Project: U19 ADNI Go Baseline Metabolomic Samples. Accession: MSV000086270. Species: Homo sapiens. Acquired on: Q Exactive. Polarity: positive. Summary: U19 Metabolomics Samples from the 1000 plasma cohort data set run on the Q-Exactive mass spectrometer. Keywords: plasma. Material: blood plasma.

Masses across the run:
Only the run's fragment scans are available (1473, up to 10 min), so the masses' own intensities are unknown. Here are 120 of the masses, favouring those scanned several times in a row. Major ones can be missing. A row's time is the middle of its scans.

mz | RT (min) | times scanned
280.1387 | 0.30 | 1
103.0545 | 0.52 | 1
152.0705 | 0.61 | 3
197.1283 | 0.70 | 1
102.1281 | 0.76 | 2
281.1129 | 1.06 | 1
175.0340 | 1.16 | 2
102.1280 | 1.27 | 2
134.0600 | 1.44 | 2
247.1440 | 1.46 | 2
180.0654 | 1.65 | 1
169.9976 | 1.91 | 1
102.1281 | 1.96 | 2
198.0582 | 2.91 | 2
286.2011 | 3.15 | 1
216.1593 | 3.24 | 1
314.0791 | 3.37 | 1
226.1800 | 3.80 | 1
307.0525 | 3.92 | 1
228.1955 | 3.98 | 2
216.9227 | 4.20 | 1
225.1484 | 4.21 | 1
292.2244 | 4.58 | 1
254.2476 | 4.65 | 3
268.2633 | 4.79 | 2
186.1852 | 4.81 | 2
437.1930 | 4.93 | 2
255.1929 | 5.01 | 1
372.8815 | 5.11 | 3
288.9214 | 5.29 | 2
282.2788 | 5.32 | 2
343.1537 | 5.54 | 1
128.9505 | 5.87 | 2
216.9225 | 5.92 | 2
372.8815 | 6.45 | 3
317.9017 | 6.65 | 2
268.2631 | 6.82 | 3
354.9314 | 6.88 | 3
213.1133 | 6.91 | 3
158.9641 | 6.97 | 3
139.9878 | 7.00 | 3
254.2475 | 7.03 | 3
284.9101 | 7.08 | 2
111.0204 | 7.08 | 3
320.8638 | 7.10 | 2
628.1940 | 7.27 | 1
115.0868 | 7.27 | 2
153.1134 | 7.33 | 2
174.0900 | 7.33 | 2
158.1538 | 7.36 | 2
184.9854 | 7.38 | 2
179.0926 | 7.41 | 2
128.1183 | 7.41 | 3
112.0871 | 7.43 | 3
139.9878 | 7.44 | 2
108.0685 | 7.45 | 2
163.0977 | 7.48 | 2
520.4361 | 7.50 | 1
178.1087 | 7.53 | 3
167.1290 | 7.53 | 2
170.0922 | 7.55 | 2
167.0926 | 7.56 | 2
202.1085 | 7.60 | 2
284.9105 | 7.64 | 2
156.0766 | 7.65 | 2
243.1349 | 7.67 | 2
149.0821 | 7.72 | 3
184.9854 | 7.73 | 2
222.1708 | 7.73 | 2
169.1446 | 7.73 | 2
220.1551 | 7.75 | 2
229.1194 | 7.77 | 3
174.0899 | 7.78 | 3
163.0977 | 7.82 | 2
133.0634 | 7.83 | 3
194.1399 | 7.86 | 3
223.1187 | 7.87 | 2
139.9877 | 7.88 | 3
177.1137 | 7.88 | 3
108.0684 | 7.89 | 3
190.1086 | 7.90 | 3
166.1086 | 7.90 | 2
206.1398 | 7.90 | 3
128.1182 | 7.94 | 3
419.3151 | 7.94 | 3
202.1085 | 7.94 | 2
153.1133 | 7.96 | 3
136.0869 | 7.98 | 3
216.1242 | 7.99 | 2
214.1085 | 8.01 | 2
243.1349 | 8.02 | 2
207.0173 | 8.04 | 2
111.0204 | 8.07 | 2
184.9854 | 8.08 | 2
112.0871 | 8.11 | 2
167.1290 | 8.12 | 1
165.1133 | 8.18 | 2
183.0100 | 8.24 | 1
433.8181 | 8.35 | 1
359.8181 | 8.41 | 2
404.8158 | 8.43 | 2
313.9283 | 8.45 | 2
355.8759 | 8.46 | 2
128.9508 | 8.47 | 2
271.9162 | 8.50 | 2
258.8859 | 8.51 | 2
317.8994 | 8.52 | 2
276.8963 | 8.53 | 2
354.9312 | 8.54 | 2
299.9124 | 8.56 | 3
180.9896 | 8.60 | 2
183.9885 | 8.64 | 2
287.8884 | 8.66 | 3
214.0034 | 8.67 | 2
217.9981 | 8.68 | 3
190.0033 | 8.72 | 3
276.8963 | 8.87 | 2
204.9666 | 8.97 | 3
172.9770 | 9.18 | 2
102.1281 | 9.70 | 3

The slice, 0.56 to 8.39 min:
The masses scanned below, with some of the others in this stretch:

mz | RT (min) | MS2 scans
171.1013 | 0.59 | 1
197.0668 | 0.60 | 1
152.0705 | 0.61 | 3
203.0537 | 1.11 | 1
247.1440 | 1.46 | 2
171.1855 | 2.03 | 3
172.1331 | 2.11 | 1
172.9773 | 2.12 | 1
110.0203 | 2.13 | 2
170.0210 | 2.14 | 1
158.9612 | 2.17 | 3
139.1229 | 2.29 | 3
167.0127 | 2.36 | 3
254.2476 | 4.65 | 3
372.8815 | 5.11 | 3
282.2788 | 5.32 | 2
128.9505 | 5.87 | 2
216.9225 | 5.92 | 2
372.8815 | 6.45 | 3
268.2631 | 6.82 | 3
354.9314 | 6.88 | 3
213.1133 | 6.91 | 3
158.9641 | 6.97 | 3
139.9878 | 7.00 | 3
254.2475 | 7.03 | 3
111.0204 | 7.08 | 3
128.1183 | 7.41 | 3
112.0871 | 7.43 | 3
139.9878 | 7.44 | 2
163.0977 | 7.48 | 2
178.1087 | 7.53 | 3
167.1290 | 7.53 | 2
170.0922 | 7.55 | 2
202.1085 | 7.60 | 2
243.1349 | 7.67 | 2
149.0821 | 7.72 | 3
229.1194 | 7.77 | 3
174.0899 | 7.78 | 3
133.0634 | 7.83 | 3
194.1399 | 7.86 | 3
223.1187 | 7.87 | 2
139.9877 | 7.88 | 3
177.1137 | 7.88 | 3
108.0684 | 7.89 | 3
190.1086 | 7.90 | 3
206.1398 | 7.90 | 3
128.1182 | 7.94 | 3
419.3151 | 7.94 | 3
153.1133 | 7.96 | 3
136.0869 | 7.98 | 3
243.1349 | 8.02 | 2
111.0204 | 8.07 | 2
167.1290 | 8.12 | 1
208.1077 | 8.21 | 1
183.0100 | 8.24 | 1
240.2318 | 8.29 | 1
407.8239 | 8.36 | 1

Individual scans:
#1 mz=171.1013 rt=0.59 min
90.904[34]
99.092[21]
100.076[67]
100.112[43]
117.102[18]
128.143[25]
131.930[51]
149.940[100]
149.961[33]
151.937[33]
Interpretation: Ion formula probably C9H15O3+. This spectrum alone may not be enough to confirm it. Some main peaks are unassigned, so the spectrum may be mixed.

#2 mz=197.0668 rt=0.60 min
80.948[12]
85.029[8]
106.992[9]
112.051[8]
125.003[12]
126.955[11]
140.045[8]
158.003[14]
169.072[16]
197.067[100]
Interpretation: Mass differences fit CO to 169.072. Fragments with one fitting formula: 140.045 C5H6N3O2+, 112.051 C4H6N3O+.

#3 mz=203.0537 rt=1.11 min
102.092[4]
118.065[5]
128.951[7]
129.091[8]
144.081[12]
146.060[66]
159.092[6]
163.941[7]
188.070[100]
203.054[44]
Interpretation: Likely calcium adduct ion: CaC6H15N2OS+.

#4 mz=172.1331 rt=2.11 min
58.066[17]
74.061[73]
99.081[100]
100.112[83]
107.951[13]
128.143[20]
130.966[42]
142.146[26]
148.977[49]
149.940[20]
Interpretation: Ion C9H18NO2+, likely [M+H]+ of C9H17NO2; structure open.
Peak formulas, by exact mass:
- 128.143 = C8H18N+ (loss of CO2)
- 100.112 = C6H14N+ (loss of C3H4O2)
- 99.081 = C6H11O+ (loss of C3H7NO)
- 74.061 = C3H8NO+ (loss of C6H10O)
- 58.066 = C3H8N+ (loss of C6H10O2)

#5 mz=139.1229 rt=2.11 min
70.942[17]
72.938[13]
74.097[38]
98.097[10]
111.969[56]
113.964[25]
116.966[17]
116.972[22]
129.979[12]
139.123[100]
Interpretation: Ion formula probably C8H15N2+. This spectrum alone may not be enough to confirm it. Some main peaks are unassigned, so the spectrum may be mixed.

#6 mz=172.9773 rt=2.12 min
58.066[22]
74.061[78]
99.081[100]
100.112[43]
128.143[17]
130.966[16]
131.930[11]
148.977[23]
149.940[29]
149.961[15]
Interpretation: Likely inorganic or metal-containing ion. This scan alone may not settle the call.

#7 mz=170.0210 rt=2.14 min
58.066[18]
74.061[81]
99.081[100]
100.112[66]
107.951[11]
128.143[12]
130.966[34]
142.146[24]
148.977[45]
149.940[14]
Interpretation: The ion is C8H5NNaO2+. Another ion of the same compound would help confirm this. Some main peaks are unassigned, so the spectrum may be mixed.

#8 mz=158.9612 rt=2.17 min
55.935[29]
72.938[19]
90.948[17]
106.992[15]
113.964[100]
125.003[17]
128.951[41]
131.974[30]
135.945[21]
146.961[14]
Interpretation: Likely inorganic or metal-containing ion.

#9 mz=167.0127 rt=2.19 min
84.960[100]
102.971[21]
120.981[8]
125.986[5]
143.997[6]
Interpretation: Likely inorganic or metal-containing ion.

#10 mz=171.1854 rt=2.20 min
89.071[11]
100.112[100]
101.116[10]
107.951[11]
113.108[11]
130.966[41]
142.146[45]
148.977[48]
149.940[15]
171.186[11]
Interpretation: Ion C10H23N2+, likely [M+H]+ of C10H22N2; structure open.
Peak formulas, by exact mass:
- 171.186 = C10H23N2+ precursor
- 113.108 = C6H13N2+ (loss of C4H10)
- 100.112 = C6H14N+ (loss of C4H9N)
Candidates for C10H22N2 [M+H]+, with the chance of each:
- 17% N,N,N',N'-tetraethylethene-1,2-diamine, CCN(C=CN(CC)CC)CC
- 83% not listed

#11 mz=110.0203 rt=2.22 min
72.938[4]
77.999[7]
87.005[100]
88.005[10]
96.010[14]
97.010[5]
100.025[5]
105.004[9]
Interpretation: Likely inorganic or metal-containing ion.

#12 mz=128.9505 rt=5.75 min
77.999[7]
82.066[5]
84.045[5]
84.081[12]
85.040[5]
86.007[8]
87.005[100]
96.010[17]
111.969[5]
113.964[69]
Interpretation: No annotation.

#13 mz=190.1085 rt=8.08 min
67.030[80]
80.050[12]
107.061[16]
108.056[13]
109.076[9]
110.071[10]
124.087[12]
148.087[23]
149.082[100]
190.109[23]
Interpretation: The ion is C9H12N5+.
Peak formulas, by exact mass:
- 190.109 = C9H12N5+ precursor
- 149.082 = C7H9N4+ (loss of C2H3N)
- 148.087 = C8H10N3+ (loss of CH2N2)
- 124.087 = C6H10N3+ (loss of C3H2N2)
- 110.071 = C5H8N3+ (loss of C4H4N2)
- 109.076 = C6H9N2+ (loss of C3H3N3)
- 108.056 = C5H6N3+ (loss of C4H6N2)
- 107.061 = C6H7N2+ (loss of C3H5N3)
- 80.050 = C5H6N+ (loss of C4H6N4)
- 67.030 = C3H3N2+ (loss of C6H9N3)

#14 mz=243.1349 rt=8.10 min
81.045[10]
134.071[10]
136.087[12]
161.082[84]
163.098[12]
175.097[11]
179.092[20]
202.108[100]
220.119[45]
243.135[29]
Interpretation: The ion is C12H15N6+. Another ion of the same compound would help confirm this.
Peak formulas, by exact mass:
- 243.135 = C12H15N6+ precursor
- 202.108 = C10H12N5+ (loss of C2H3N)
- 175.097 = C9H11N4+ (loss of C3H4N2)
- 163.098 = C8H11N4+ (loss of C4H4N2)
- 161.082 = C8H9N4+ (loss of C4H6N2)
- 136.087 = C7H10N3+ (loss of C5H5N3)
- 134.071 = C7H8N3+ (loss of C5H7N3)
- 81.045 = C4H5N2+ (loss of C8H10N4)

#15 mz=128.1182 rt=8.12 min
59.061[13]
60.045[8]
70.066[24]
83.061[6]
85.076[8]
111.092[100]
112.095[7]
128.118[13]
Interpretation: The ion is C6H14N3+.
Peak formulas, by exact mass:
- 128.118 = C6H14N3+ precursor
- 111.092 = C6H11N2+ (loss of NH3)
- 85.076 = C4H9N2+ (loss of C2H5N)
- 83.061 = C4H7N2+ (loss of C2H7N)
- 70.066 = C4H8N+ (loss of C2H6N2)
- 59.061 = C2H7N2+ (loss of C4H7N)
Candidates for C6H13N3 [M+H]+, with the chance of each:
- 10% 2-(2-methyl-4,5-dihydroimidazol-1-yl)ethanamine, CC1=NCCN1CCN
- 90% not listed

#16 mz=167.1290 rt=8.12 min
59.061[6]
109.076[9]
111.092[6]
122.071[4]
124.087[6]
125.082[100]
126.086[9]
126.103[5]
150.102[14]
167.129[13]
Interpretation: The ion is C8H15N4+.
Peak formulas, by exact mass:
- 167.129 = C8H15N4+ precursor
- 150.102 = C8H12N3+ (loss of NH3)
- 126.103 = C6H12N3+ (loss of C2H3N)
- 125.082 = C5H9N4+ (loss of C3H6)
- 124.087 = C6H10N3+ (loss of C2H5N)
- 122.071 = C6H8N3+ (loss of C2H7N)
- 111.092 = C6H11N2+ (loss of C2H4N2)
- 109.076 = C6H9N2+ (loss of C2H6N2)
- 59.061 = C2H7N2+ (loss of C6H8N2)

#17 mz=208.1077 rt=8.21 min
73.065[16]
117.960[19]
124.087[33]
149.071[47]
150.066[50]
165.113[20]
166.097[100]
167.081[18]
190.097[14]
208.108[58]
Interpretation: The ion is C10H14N3O2+.
Peak formulas, by exact mass:
- 208.108 = C10H14N3O2+ precursor
- 190.097 = C10H12N3O+ (loss of H2O)
- 167.081 = C8H11N2O2+ (loss of C2H3N)
- 166.097 = C8H12N3O+ (loss of C2H2O)
- 150.066 = C7H8N3O+ (loss of C3H6O)
- 149.071 = C8H9N2O+ (loss of C2H5NO)
- 124.087 = C6H10N3+ (loss of C4H4O2)
- 73.065 = C4H9O+ (loss of C6H5N3O)

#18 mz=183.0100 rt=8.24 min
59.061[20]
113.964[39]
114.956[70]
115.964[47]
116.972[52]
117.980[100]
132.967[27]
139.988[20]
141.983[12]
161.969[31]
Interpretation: Likely inorganic or metal-containing ion.

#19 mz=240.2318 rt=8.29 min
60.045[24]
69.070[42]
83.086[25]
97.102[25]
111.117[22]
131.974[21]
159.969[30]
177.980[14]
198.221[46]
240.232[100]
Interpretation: The ion is C15H30NO+.
Peak formulas, by exact mass:
- 240.232 = C15H30NO+ precursor
- 198.221 = C13H28N+ (loss of C2H2O)
- 111.117 = C8H15+ (loss of C7H15NO)
- 97.102 = C7H13+ (loss of C8H17NO)
- 83.086 = C6H11+ (loss of C9H19NO)
- 69.070 = C5H9+ (loss of C10H21NO)
- 60.045 = C2H6NO+ (loss of C13H24)

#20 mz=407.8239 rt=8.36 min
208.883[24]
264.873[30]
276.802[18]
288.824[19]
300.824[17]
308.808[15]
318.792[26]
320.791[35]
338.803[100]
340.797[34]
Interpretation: Likely inorganic or metal-containing ion.

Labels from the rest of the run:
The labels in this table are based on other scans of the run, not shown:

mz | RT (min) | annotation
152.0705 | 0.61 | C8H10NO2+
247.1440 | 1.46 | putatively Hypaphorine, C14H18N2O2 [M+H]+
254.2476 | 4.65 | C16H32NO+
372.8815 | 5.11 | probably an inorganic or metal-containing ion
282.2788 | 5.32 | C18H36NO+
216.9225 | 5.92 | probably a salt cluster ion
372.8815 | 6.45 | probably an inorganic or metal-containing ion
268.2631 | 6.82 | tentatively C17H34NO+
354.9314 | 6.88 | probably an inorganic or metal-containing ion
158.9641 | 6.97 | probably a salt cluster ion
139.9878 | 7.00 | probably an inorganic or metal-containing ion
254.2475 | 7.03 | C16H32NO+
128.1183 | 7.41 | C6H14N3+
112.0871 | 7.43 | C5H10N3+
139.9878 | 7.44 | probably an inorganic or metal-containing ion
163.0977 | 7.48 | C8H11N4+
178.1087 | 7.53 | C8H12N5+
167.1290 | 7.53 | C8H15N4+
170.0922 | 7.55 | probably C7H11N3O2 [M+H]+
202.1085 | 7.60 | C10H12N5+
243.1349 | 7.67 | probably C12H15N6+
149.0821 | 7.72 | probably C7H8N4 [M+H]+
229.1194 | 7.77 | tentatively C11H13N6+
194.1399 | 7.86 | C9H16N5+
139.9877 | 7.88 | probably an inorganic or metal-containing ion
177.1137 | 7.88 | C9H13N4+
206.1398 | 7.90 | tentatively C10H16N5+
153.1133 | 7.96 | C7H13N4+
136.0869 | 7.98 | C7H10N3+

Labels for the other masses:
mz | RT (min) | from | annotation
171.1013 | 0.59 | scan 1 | tentatively C9H15O3+ (the spectrum may be mixed)
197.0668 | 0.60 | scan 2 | unassigned
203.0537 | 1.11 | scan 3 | probably a calcium adduct ion
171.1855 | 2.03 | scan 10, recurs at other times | probably C10H22N2 [M+H]+ (perhaps background, or a peak's tail)
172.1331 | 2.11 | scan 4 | probably C9H17NO2 [M+H]+
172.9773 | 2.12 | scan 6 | probably an inorganic or metal-containing ion
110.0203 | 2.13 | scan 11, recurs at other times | probably an inorganic or metal-containing ion (perhaps background, or a peak's tail)
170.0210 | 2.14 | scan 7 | probably C8H5NNaO2+ (the spectrum may be mixed)
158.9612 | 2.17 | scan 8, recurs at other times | probably an inorganic or metal-containing ion (perhaps background, or a peak's tail)
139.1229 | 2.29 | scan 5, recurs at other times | tentatively C8H15N2+ (the spectrum may be mixed) (perhaps background, or a peak's tail)
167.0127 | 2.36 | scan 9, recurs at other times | probably an inorganic or metal-containing ion (perhaps background, or a peak's tail)
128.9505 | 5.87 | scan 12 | unassigned
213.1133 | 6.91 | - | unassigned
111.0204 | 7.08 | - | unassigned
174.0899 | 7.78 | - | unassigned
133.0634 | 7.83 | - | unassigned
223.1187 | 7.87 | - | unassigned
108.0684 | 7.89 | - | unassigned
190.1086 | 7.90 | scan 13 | C9H12N5+
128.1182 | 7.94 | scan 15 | C6H14N3+
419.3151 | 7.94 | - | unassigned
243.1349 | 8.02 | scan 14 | probably C12H15N6+
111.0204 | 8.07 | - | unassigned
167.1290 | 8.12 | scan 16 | C8H15N4+
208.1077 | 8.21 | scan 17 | C10H14N3O2+
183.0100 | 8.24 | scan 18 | probably an inorganic or metal-containing ion
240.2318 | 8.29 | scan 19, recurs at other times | C15H30NO+ (perhaps background, or a peak's tail)
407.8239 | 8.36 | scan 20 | probably an inorganic or metal-containing ion